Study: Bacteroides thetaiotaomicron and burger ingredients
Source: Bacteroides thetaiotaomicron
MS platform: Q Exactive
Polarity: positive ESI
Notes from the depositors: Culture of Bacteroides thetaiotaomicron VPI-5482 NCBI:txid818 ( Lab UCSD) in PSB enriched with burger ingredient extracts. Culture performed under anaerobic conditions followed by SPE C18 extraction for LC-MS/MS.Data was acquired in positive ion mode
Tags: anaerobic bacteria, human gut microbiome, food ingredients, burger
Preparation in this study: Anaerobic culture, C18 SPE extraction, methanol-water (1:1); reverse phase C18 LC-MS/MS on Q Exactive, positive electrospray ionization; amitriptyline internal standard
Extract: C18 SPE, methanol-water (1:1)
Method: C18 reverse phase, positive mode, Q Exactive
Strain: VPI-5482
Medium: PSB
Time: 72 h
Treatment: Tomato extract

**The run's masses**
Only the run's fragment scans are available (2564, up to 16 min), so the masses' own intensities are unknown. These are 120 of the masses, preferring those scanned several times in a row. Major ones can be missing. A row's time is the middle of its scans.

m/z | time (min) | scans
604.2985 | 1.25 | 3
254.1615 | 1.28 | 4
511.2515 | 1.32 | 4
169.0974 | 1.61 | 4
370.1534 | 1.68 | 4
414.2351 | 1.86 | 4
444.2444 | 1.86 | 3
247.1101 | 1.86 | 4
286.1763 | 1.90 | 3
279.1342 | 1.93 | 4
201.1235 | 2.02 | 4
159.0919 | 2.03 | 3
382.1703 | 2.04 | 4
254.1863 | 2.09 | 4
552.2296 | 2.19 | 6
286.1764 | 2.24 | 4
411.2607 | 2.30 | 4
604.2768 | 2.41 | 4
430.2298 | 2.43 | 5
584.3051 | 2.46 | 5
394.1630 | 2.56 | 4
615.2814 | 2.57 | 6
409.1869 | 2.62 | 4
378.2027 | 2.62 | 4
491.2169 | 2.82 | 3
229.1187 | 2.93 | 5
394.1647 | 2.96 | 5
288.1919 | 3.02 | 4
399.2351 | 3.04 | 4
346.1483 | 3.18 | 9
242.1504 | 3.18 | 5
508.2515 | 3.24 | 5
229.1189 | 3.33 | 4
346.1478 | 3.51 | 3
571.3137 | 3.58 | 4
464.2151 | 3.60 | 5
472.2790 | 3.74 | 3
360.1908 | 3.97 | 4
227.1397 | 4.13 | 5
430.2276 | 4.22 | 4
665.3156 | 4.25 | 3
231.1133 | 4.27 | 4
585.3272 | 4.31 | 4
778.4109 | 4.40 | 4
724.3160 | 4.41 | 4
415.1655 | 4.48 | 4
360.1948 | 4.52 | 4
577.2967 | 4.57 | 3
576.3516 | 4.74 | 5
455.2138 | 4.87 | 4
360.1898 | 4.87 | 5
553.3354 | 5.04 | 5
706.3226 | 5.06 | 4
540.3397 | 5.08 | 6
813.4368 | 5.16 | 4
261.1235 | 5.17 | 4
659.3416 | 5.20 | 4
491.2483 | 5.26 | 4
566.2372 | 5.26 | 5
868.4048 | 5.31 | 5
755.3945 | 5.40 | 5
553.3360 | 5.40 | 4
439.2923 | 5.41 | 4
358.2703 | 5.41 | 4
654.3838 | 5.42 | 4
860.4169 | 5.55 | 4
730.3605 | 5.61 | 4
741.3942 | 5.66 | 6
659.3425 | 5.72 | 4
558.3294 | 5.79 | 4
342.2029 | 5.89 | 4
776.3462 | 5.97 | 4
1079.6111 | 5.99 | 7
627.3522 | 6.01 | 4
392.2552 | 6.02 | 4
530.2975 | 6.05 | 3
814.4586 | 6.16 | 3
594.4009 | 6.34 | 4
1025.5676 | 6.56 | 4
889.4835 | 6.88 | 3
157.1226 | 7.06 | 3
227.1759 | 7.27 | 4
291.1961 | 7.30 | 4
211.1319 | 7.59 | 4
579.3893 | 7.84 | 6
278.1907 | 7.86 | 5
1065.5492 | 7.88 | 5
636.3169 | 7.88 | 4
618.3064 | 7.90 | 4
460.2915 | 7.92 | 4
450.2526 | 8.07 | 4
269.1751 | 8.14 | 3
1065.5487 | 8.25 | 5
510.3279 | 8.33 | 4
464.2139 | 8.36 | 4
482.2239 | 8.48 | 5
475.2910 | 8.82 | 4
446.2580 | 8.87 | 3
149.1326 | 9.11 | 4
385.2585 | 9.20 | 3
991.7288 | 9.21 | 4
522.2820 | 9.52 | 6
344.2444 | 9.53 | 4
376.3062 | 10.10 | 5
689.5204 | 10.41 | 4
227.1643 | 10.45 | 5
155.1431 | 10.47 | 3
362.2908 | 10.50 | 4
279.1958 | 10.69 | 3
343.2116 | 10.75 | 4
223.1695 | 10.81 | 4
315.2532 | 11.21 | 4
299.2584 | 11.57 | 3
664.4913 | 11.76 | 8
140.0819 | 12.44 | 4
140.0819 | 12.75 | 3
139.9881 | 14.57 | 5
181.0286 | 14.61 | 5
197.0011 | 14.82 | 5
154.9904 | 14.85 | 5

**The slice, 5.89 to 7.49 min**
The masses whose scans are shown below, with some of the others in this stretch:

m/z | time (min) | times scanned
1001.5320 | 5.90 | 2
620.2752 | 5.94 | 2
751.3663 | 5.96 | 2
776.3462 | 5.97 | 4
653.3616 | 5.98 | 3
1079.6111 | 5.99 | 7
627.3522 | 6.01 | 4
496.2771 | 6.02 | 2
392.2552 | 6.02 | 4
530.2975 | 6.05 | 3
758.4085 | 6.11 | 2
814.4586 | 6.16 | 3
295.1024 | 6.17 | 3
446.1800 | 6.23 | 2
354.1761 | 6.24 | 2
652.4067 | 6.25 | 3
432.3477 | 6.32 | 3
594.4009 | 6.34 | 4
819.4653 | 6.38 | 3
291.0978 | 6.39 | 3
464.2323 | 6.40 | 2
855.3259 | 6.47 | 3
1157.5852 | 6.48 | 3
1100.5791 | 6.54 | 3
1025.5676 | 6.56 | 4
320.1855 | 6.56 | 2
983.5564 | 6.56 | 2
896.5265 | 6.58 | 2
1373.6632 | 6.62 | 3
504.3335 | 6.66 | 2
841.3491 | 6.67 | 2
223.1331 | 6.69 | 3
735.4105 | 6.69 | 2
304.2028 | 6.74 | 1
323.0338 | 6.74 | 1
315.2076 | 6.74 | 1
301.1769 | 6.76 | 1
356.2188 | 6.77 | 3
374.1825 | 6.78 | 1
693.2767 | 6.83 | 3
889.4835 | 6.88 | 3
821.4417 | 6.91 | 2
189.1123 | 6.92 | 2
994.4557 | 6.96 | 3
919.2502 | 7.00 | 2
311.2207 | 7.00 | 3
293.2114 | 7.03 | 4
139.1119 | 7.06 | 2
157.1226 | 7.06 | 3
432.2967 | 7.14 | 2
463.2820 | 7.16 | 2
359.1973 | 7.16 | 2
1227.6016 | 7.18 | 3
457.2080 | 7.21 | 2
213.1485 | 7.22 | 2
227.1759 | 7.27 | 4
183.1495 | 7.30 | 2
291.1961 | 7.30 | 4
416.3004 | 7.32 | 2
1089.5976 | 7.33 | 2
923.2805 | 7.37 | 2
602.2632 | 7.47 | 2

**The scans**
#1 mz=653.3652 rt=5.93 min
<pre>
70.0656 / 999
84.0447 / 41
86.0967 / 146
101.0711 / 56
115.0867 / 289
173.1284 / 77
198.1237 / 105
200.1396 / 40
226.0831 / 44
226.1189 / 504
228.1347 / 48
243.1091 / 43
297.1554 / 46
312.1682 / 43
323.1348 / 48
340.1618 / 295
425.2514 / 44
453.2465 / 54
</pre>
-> Ion C29H49N8O9+, likely [M+H]+ of C29H48N8O9; structure open. (p = 0.89).
Peak formulas, by exact mass:
453.2465 = C20H33N6O6+
243.1091 = C9H15N4O4+
228.1347 = C10H18N3O3+
226.1189 = C10H16N3O3+
200.1396 = C9H18N3O2+
198.1237 = C9H16N3O2+
173.1284 = C8H17N2O2+
115.0867 = C5H11N2O+
101.0711 = C4H9N2O+
86.0967 = C5H12N+
84.0447 = C4H6NO+
70.0656 = C4H8N+

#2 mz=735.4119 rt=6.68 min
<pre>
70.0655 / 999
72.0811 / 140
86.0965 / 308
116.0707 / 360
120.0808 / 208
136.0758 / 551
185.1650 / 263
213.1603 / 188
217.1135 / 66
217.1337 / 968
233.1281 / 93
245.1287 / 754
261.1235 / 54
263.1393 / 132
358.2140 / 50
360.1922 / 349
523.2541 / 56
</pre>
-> Ion C39H55N6O8+, likely [M+H]+ of C39H54N6O8; structure open. (p = 0.97). Likely class: Polypeptides.
Peak formulas, by exact mass:
523.2541 = C28H35N4O6+
360.1922 = C19H26N3O4+
358.2140 = C20H28N3O3+
263.1393 = C14H19N2O3+
261.1235 = C14H17N2O3+
245.1287 = C14H17N2O2+
233.1281 = C13H17N2O2+
217.1337 = C13H17N2O+
213.1603 = C11H21N2O2+
185.1650 = C10H21N2O+
136.0758 = C8H10NO+
120.0808 = C8H10N+
116.0707 = C5H10NO2+
86.0965 = C5H12N+
72.0811 = C4H10N+
70.0655 = C4H8N+
Ranked candidates for C39H54N6O8 [M+H]+:
CC(C)CC(N)C(=O)NC(C(=O)NC(Cc1ccc(O)cc1)C(=O)N1CCCC1C(=O)NC(Cc1ccccc1)C(=O)N1CCCC1C(=O)O)C(C)C (51%)
other (49%)

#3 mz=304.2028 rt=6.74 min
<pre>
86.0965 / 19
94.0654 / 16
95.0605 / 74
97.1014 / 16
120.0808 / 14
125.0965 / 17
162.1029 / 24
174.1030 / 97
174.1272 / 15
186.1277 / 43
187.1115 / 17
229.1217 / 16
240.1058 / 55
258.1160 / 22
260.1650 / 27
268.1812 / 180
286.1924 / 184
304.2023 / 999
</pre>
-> Mass differences fit H2O to 286.1924, 2 H2O to 268.1812. Candidate ion formulas, none certain: C17H26N3O2+ 0.56. The first would be C17H25N3O2 as [M+H]+. Assuming C17H26N3O2+: fragments: 286.1924 C17H24N3O+, 268.1812 C17H22N3+, 260.1650 C16H22NO2+, 229.1217 C15H17O2+, 187.1115 C13H15O+, 186.1277 C13H16N+, 174.1272 C12H16N+, 174.1030 C10H12N3+, 162.1029 C9H12N3+, 125.0965 C8H13O+, 120.0808 C8H10N+, 97.1014 C7H13+, 95.0605 C5H7N2+, 94.0654 C6H8N+, 86.0965 C5H12N+.

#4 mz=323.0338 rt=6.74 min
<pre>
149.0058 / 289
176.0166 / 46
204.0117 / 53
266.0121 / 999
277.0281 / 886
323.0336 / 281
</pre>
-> Ion C13H11N2O6S+, likely [M+H]+ of C13H10N2O6S; structure open. (p = 1.00).
Peak formulas, by exact mass:
323.0336 = C13H11N2O6S+ (precursor)
277.0281 = C12H9N2O4S+
266.0121 = C11H8NO5S+
204.0117 = C10H6NO2S+
176.0166 = C9H6NOS+
149.0058 = C8H5OS+

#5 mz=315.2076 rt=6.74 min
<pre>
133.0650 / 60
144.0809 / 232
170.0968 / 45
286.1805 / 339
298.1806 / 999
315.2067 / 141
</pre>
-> Ion C19H27N2O2+, likely [M+H]+ of C19H26N2O2; structure open. (p = 0.82).
Peak formulas, by exact mass:
315.2067 = C19H27N2O2+ (precursor)
298.1806 = C19H24NO2+
286.1805 = C18H24NO2+
170.0968 = C12H12N+
144.0809 = C10H10N+
133.0650 = C9H9O+
Ranked candidates for C19H26N2O2 [M+H]+:
O=C(O)CCCCCCCC1NCCc2c1[nH]c1ccccc21 (in silico) (17%)
other (83%)

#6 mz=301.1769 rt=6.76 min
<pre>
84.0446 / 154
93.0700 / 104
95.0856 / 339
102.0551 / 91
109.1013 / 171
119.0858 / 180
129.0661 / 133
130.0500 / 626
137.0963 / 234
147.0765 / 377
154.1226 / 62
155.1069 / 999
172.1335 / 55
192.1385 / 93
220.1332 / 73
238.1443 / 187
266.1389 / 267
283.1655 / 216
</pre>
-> Ion C14H25N2O5+, likely [M+H]+ of C14H24N2O5; structure open. (p = 0.96). Likely class: Carboxylic acids and derivatives.
Peak formulas, by exact mass:
283.1655 = C14H23N2O4+
266.1389 = C14H20NO4+
238.1443 = C13H20NO3+
220.1332 = C13H18NO2+
192.1385 = C12H18NO+
172.1335 = C9H18NO2+
155.1069 = C9H15O2+
154.1226 = C9H16NO+
147.0765 = C5H11N2O3+
137.0963 = C9H13O+
130.0500 = C5H8NO3+
129.0661 = C5H9N2O2+
119.0858 = C9H11+
109.1013 = C8H13+
102.0551 = C4H8NO2+
95.0856 = C7H11+
93.0700 = C7H9+
84.0446 = C4H6NO+

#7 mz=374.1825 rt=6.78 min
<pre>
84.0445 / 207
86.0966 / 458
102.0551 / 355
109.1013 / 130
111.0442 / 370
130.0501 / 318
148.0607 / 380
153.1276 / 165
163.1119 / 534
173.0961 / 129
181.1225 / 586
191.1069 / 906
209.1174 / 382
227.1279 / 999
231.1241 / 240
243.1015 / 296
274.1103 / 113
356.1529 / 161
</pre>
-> Ion C17H28NO8+, likely [M+H]+ of C17H27NO8; structure open. (p = 0.97).
Peak formulas, by exact mass:
243.1015 = C15H15O3+
227.1279 = C12H19O4+
209.1174 = C12H17O3+
191.1069 = C12H15O2+
181.1225 = C11H17O2+
173.0961 = C12H13O+
163.1119 = C11H15O+
153.1276 = C10H17O+
148.0607 = C5H10NO4+
130.0501 = C5H8NO3+
111.0442 = C6H7O2+
109.1013 = C8H13+
102.0551 = C4H8NO2+
86.0966 = C5H12N+
84.0445 = C4H6NO+
Ranked candidates for C17H27NO8 [M+H]+:
O=C(O)CCC(=O)CCCCCCCC(=O)NC(CCC(=O)O)C(=O)O (in silico) (5%)
O=C(O)CCCCCCCC(=O)CCC(=O)NC(CCC(=O)O)C(=O)O (in silico) (5%)
other (90%)

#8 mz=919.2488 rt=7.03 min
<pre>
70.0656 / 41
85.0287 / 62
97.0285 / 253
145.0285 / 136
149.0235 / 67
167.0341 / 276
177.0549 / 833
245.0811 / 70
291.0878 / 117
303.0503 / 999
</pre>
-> Composition C42H47O23+; not identified further. (p = 1.00).
Peak formulas, by exact mass:
303.0503 = C15H11O7+
291.0878 = C15H15O6+
245.0811 = C14H13O4+
177.0549 = C10H9O3+
167.0341 = C8H7O4+
149.0235 = C8H5O3+
145.0285 = C9H5O2+
97.0285 = C5H5O2+
85.0287 = C4H5O2+

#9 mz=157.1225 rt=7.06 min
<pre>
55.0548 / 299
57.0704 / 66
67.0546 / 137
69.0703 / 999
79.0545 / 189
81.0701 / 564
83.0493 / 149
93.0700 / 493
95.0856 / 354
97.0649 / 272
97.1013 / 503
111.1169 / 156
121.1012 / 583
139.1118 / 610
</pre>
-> Composition C9H17O2+; not identified further. (p = 1.00).
Peak formulas, by exact mass:
139.1118 = C9H15O+
121.1012 = C9H13+
111.1169 = C8H15+
97.1013 = C7H13+
97.0649 = C6H9O+
95.0856 = C7H11+
93.0700 = C7H9+
83.0493 = C5H7O+
81.0701 = C6H9+
79.0545 = C6H7+
69.0703 = C5H9+
67.0546 = C5H7+
57.0704 = C4H9+
55.0548 = C4H7+

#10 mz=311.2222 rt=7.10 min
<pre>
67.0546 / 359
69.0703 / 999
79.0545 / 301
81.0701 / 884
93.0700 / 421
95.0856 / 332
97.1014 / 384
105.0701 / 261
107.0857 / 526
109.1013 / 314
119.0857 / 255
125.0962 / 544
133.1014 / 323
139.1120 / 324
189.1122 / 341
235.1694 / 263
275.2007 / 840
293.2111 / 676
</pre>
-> Composition C18H31O4+; not identified further. (p = 1.00).
Peak formulas, by exact mass:
293.2111 = C18H29O3+
275.2007 = C18H27O2+
235.1694 = C15H23O2+
189.1122 = C9H17O4+
139.1120 = C9H15O+
133.1014 = C10H13+
125.0962 = C8H13O+
119.0857 = C9H11+
109.1013 = C8H13+
107.0857 = C8H11+
105.0701 = C8H9+
97.1014 = C7H13+
95.0856 = C7H11+
93.0700 = C7H9+
81.0701 = C6H9+
79.0545 = C6H7+
69.0703 = C5H9+
67.0546 = C5H7+

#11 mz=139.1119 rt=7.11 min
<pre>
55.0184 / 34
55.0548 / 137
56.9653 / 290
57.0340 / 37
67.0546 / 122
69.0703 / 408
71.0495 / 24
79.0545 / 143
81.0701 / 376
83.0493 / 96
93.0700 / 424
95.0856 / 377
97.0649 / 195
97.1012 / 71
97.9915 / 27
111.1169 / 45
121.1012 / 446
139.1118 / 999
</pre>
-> Composition C9H15O+; not identified further. (p = 1.00).
Peak formulas, by exact mass:
139.1118 = C9H15O+ (precursor)
121.1012 = C9H13+
111.1169 = C8H15+
97.1012 = C7H13+
97.0649 = C6H9O+
95.0856 = C7H11+
93.0700 = C7H9+
83.0493 = C5H7O+
81.0701 = C6H9+
79.0545 = C6H7+
71.0495 = C4H7O+
69.0703 = C5H9+
67.0546 = C5H7+
57.0340 = C3H5O+
55.0548 = C4H7+
55.0184 = C3H3O+

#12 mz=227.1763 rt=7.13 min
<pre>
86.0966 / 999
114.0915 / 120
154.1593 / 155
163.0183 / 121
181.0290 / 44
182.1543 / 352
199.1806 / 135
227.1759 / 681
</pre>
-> Composition C12H23N2O2+; not identified further. (p = 1.00).
Peak formulas, by exact mass:
227.1759 = C12H23N2O2+ (precursor)
199.1806 = C11H23N2O+
182.1543 = C11H20NO+
154.1593 = C10H20N+
114.0915 = C6H12NO+
86.0966 = C5H12N+

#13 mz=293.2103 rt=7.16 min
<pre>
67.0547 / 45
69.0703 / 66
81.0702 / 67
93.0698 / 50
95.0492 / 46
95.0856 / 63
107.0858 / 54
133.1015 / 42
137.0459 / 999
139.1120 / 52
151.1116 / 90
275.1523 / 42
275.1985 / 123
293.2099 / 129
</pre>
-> Composition C18H29O3+; not identified further. Some main peaks are unassigned, so the spectrum may be mixed.

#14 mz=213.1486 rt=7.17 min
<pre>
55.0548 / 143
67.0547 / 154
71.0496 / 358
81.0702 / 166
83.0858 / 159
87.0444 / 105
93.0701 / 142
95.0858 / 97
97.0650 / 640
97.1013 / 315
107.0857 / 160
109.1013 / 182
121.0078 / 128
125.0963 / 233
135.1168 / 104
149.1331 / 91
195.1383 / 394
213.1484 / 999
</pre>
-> Composition C12H21O3+; not identified further. May be an in-source fragment. (p = 1.00).
Peak formulas, by exact mass:
213.1484 = C12H21O3+ (precursor)
195.1383 = C12H19O2+
149.1331 = C11H17+
135.1168 = C10H15+
125.0963 = C8H13O+
109.1013 = C8H13+
107.0857 = C8H11+
97.1013 = C7H13+
97.0650 = C6H9O+
95.0858 = C7H11+
93.0701 = C7H9+
87.0444 = C4H7O2+
83.0858 = C6H11+
81.0702 = C6H9+
71.0496 = C4H7O+
67.0547 = C5H7+
55.0548 = C4H7+

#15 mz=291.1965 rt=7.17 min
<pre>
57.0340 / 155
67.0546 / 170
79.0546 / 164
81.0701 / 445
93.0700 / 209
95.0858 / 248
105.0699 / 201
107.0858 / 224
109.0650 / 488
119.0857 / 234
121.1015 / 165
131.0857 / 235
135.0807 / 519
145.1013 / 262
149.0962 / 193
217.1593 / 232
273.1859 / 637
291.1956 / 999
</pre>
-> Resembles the [M+H-2H2O]+ spectrum of FA 18:2;O3 (m/z 293.2111); the precursor differs by -H2. (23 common, 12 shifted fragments) Ion formula C18H27O3+. Treat the relationship as a lead only.
Peak formulas, by exact mass:
291.1956 = C18H27O3+ (precursor)
273.1859 = C18H25O2+
149.0962 = C10H13O+
145.1013 = C11H13+
135.0807 = C9H11O+
131.0857 = C10H11+
121.1015 = C9H13+
119.0857 = C9H11+
109.0650 = C7H9O+
107.0858 = C8H11+
105.0699 = C8H9+
95.0858 = C7H11+
93.0700 = C7H9+
81.0701 = C6H9+
79.0546 = C6H7+
67.0546 = C5H7+

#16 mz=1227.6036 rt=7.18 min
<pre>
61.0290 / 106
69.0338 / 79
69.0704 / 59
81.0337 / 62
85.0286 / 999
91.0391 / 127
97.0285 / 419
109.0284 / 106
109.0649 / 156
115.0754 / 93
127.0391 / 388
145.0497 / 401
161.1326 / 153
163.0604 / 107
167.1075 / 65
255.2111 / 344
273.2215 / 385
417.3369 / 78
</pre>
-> Composition C57H95O28+; not identified further. (p = 0.97).
Peak formulas, by exact mass:
417.3369 = C27H45O3+
273.2215 = C19H29O+
255.2111 = C19H27+
167.1075 = C10H15O2+
163.0604 = C6H11O5+
161.1326 = C12H17+
145.0497 = C6H9O4+
127.0391 = C6H7O3+
115.0754 = C6H11O2+
109.0649 = C7H9O+
109.0284 = C6H5O2+
97.0285 = C5H5O2+
91.0391 = C3H7O3+
85.0286 = C4H5O2+
81.0337 = C5H5O+
69.0704 = C5H9+
69.0338 = C4H5O+
61.0290 = C2H5O2+

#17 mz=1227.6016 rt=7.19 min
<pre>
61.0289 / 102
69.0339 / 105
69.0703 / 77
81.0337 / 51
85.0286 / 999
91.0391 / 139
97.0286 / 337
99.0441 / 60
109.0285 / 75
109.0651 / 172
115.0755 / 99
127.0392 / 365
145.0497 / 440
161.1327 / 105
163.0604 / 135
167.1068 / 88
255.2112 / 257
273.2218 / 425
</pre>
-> Composition C57H95O28+; not identified further. (p = 0.97).
Peak formulas, by exact mass:
273.2218 = C19H29O+
255.2112 = C19H27+
167.1068 = C10H15O2+
163.0604 = C6H11O5+
161.1327 = C12H17+
145.0497 = C6H9O4+
127.0392 = C6H7O3+
115.0755 = C6H11O2+
109.0651 = C7H9O+
109.0285 = C6H5O2+
99.0441 = C5H7O2+
97.0286 = C5H5O2+
91.0391 = C3H7O3+
85.0286 = C4H5O2+
81.0337 = C5H5O+
69.0703 = C5H9+
69.0339 = C4H5O+
61.0289 = C2H5O2+

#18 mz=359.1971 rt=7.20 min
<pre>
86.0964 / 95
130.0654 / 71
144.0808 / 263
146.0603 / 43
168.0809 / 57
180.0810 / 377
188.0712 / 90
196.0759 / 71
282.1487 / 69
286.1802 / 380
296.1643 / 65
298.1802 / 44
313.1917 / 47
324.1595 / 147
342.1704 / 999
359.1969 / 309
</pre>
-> Ion C20H27N2O4+, likely [M+H]+ of C20H26N2O4; structure open. (p = 0.85).
Peak formulas, by exact mass:
359.1969 = C20H27N2O4+ (precursor)
342.1704 = C20H24NO4+
324.1595 = C20H22NO3+
313.1917 = C19H25N2O2+
298.1802 = C19H24NO2+
296.1643 = C19H22NO2+
286.1802 = C18H24NO2+
282.1487 = C18H20NO2+
196.0759 = C13H10NO+
188.0712 = C11H10NO2+
180.0810 = C13H10N+
168.0809 = C12H10N+
146.0603 = C9H8NO+
144.0808 = C10H10N+
130.0654 = C9H8N+
86.0964 = C5H12N+
Ranked candidates for C20H26N2O4 [M+H]+:
O=C(O)CCCCCCCC1NC(C(=O)O)Cc2c1[nH]c1ccccc21 (in silico) (17%)
other (83%)

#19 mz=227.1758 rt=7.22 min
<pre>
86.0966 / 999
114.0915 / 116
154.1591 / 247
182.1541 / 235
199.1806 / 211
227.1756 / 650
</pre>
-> Composition C12H23N2O2+; not identified further. (p = 1.00). Likely class: Carboxylic acids and derivatives.
Peak formulas, by exact mass:
227.1756 = C12H23N2O2+ (precursor)
199.1806 = C11H23N2O+
182.1541 = C11H20NO+
154.1591 = C10H20N+
114.0915 = C6H12NO+
86.0966 = C5H12N+

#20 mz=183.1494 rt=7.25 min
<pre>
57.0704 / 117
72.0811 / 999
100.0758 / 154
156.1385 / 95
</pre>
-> Composition C10H19N2O+; not identified further. (p = 1.00).
Peak formulas, by exact mass:
156.1385 = C9H18NO+
100.0758 = C5H10NO+
72.0811 = C4H10N+
57.0704 = C4H9+

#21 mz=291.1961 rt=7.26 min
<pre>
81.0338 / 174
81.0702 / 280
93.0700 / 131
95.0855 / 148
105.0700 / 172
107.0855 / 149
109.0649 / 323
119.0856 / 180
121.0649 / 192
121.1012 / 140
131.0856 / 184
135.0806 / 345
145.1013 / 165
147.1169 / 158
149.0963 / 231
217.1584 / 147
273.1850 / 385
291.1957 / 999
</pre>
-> Composition C18H27O3+; not identified further. (p = 1.00).
Peak formulas, by exact mass:
291.1957 = C18H27O3+ (precursor)
273.1850 = C18H25O2+
217.1584 = C15H21O+
149.0963 = C10H13O+
147.1169 = C11H15+
145.1013 = C11H13+
135.0806 = C9H11O+
131.0856 = C10H11+
121.1012 = C9H13+
121.0649 = C8H9O+
119.0856 = C9H11+
109.0649 = C7H9O+
107.0855 = C8H11+
105.0700 = C8H9+
95.0855 = C7H11+
93.0700 = C7H9+
81.0702 = C6H9+
81.0338 = C5H5O+

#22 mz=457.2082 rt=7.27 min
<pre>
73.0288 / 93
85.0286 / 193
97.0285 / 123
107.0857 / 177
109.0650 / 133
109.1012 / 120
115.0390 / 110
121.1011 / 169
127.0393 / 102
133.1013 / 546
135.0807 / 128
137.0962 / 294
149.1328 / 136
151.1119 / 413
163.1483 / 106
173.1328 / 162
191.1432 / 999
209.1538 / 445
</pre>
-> Composition C22H33O10+; not identified further. (p = 1.00). Likely class: Fatty Acyls.
Peak formulas, by exact mass:
209.1538 = C13H21O2+
191.1432 = C13H19O+
173.1328 = C13H17+
163.1483 = C12H19+
151.1119 = C10H15O+
149.1328 = C11H17+
137.0962 = C9H13O+
135.0807 = C9H11O+
133.1013 = C10H13+
127.0393 = C6H7O3+
121.1011 = C9H13+
115.0390 = C5H7O3+
109.1012 = C8H13+
109.0650 = C7H9O+
107.0857 = C8H11+
97.0285 = C5H5O2+
85.0286 = C4H5O2+
73.0288 = C3H5O2+

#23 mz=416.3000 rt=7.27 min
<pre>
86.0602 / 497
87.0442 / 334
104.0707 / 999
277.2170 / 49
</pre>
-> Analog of 3-hydroxyhexadecanoyl GABA (CCCCCCCCCCCCCC(O)CC(=O)NCCCC(=O)O); mass difference +58.0055, +C2H2O2. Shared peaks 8, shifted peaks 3. That gives C22H41NO6 ([M+H]+). The formula is firmer than the structure.
Peak formulas, by exact mass:
104.0707 = C4H10NO2+
87.0442 = C4H7O2+
86.0602 = C4H8NO+

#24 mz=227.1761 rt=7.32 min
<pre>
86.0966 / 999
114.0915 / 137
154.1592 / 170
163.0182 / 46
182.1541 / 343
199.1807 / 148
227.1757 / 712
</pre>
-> Composition C12H23N2O2+; not identified further. (p = 1.00).
Peak formulas, by exact mass:
227.1757 = C12H23N2O2+ (precursor)
199.1807 = C11H23N2O+
182.1541 = C11H20NO+
154.1592 = C10H20N+
114.0915 = C6H12NO+
86.0966 = C5H12N+

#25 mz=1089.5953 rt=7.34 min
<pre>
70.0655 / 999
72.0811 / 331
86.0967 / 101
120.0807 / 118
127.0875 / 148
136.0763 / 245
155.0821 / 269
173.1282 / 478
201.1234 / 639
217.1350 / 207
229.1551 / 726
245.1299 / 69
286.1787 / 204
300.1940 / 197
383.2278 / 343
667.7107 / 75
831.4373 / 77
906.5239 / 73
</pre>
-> Ion C55H81N10O13+, likely [M+H]+ of C55H80N10O13; structure open. (p = 0.95).
Peak formulas, by exact mass:
300.1940 = C15H22N7+
286.1787 = C14H20N7+
229.1551 = C11H21N2O3+
201.1234 = C9H17N2O3+
173.1282 = C8H17N2O2+
155.0821 = C7H11N2O2+
136.0763 = C8H10NO+
127.0875 = C6H11N2O+
120.0807 = C8H10N+
86.0967 = C5H12N+
72.0811 = C4H10N+
70.0655 = C4H8N+
Ranked candidates for C55H80N10O13 [M+H]+:
CCC(C)C(NC(=O)C1CCCN1C(=O)CNC(=O)C1CCCN1C(=O)C(Cc1ccccc1)NC(=O)C1CCCN1C(=O)C(Cc1ccc(O)cc1)NC(=O)C(NC(=O)C(CC(C)C)NC(=O)C(N)CO)C(C)C)C(=O)O (49%)
other (51%)

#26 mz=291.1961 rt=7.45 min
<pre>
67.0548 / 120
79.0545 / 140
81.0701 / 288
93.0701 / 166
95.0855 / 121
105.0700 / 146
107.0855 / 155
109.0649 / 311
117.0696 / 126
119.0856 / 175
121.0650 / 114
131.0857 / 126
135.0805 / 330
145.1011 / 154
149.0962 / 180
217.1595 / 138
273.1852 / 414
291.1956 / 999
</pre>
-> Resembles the [M+H]+ spectrum of 8-[3-oxo-2-[(E)-pent-2-enyl]cyclopenten-1-yl]octanoic acid (CCC=CCC1=C(CCCCCCCC(=O)O)CCC1=O, m/z 293.2111); the precursor differs by -H2. (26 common, 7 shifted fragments) Formula C18H26O3, [M+H]+. Probably two fewer hydrogens (one more ring or double bond); the site is not known. The scaffold is a hypothesis.
Peak formulas, by exact mass:
291.1956 = C18H27O3+ (precursor)
273.1852 = C18H25O2+
149.0962 = C10H13O+
145.1011 = C11H13+
135.0805 = C9H11O+
131.0857 = C10H11+
121.0650 = C8H9O+
119.0856 = C9H11+
117.0696 = C9H9+
109.0649 = C7H9O+
107.0855 = C8H11+
105.0700 = C8H9+
95.0855 = C7H11+
93.0701 = C7H9+
81.0701 = C6H9+
79.0545 = C6H7+

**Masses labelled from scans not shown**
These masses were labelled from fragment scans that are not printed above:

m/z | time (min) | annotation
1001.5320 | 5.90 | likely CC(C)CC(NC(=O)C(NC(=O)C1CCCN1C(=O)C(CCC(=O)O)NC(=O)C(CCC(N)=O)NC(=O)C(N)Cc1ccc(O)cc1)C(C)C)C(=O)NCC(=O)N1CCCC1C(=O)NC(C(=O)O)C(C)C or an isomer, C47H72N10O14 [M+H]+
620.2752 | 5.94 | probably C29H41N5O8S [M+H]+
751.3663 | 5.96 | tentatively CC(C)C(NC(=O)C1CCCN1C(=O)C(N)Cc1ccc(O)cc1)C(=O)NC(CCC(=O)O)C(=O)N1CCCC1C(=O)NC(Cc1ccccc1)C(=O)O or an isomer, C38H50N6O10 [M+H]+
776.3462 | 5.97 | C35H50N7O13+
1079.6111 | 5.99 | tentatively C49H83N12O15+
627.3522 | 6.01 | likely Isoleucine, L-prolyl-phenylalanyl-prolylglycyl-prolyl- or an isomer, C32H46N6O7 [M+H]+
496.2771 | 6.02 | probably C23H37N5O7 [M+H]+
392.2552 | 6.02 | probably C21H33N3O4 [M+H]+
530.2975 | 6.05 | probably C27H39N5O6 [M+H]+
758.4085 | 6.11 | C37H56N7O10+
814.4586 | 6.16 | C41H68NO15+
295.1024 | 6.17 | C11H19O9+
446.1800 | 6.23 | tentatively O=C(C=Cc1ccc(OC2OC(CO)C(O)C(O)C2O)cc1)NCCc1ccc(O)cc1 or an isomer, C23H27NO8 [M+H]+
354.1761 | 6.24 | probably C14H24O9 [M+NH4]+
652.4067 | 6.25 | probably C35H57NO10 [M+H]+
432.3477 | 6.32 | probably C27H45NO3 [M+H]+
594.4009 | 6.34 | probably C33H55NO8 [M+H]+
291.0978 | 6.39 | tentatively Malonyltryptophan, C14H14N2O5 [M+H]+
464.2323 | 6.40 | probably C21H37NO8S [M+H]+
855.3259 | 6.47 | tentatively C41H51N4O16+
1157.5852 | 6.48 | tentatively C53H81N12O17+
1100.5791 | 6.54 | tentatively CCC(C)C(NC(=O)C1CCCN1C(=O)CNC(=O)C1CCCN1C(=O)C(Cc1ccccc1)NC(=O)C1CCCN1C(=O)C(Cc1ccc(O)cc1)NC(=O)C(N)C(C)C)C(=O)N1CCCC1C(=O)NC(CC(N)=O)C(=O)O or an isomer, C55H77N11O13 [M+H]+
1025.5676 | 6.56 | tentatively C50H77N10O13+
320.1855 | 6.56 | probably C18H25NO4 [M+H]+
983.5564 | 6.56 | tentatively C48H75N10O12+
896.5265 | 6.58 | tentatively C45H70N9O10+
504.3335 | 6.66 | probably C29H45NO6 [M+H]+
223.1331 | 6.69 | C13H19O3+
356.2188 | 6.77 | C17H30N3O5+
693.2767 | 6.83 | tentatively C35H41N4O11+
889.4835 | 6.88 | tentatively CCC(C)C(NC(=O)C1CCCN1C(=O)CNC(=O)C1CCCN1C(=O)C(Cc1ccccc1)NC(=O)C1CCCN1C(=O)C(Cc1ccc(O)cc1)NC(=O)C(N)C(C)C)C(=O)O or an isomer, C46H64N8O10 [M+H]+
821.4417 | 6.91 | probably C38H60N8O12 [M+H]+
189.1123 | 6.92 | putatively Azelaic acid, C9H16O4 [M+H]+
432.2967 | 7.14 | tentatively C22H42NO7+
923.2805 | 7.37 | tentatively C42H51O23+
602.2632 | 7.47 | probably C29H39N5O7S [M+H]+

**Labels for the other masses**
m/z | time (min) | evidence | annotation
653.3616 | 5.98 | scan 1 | probably C29H48N8O9 [M+H]+
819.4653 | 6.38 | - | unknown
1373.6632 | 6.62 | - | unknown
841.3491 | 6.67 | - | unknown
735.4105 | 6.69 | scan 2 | probably C39H54N6O8 [M+H]+
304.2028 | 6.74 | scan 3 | unknown
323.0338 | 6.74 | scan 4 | probably C13H10N2O6S [M+H]+
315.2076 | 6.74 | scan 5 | probably C19H26N2O2 [M+H]+
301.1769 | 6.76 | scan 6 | probably C14H24N2O5 [M+H]+
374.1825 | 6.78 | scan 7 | probably C17H27NO8 [M+H]+
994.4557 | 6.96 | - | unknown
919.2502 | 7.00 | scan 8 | C42H47O23+
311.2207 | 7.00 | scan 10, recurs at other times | C18H31O4+ (perhaps background, or a peak's tail)
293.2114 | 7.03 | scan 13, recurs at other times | probably C18H29O3+ (the spectrum may be mixed) (perhaps background, or a peak's tail)
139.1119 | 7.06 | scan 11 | C9H15O+
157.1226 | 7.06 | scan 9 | C9H17O2+
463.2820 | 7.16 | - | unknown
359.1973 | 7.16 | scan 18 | probably C20H26N2O4 [M+H]+
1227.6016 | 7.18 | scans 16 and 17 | C57H95O28+
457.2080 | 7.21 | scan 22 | C22H33O10+
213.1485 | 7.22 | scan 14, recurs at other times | C12H21O3+ (perhaps background, or a peak's tail)
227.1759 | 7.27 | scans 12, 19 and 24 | C12H23N2O2+
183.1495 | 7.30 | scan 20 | C10H19N2O+
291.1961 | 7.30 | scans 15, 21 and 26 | probably C18H26O3 [M+H]+
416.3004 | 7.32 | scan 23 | probably C22H41NO6 [M+H]+
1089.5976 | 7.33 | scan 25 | probably C55H80N10O13 [M+H]+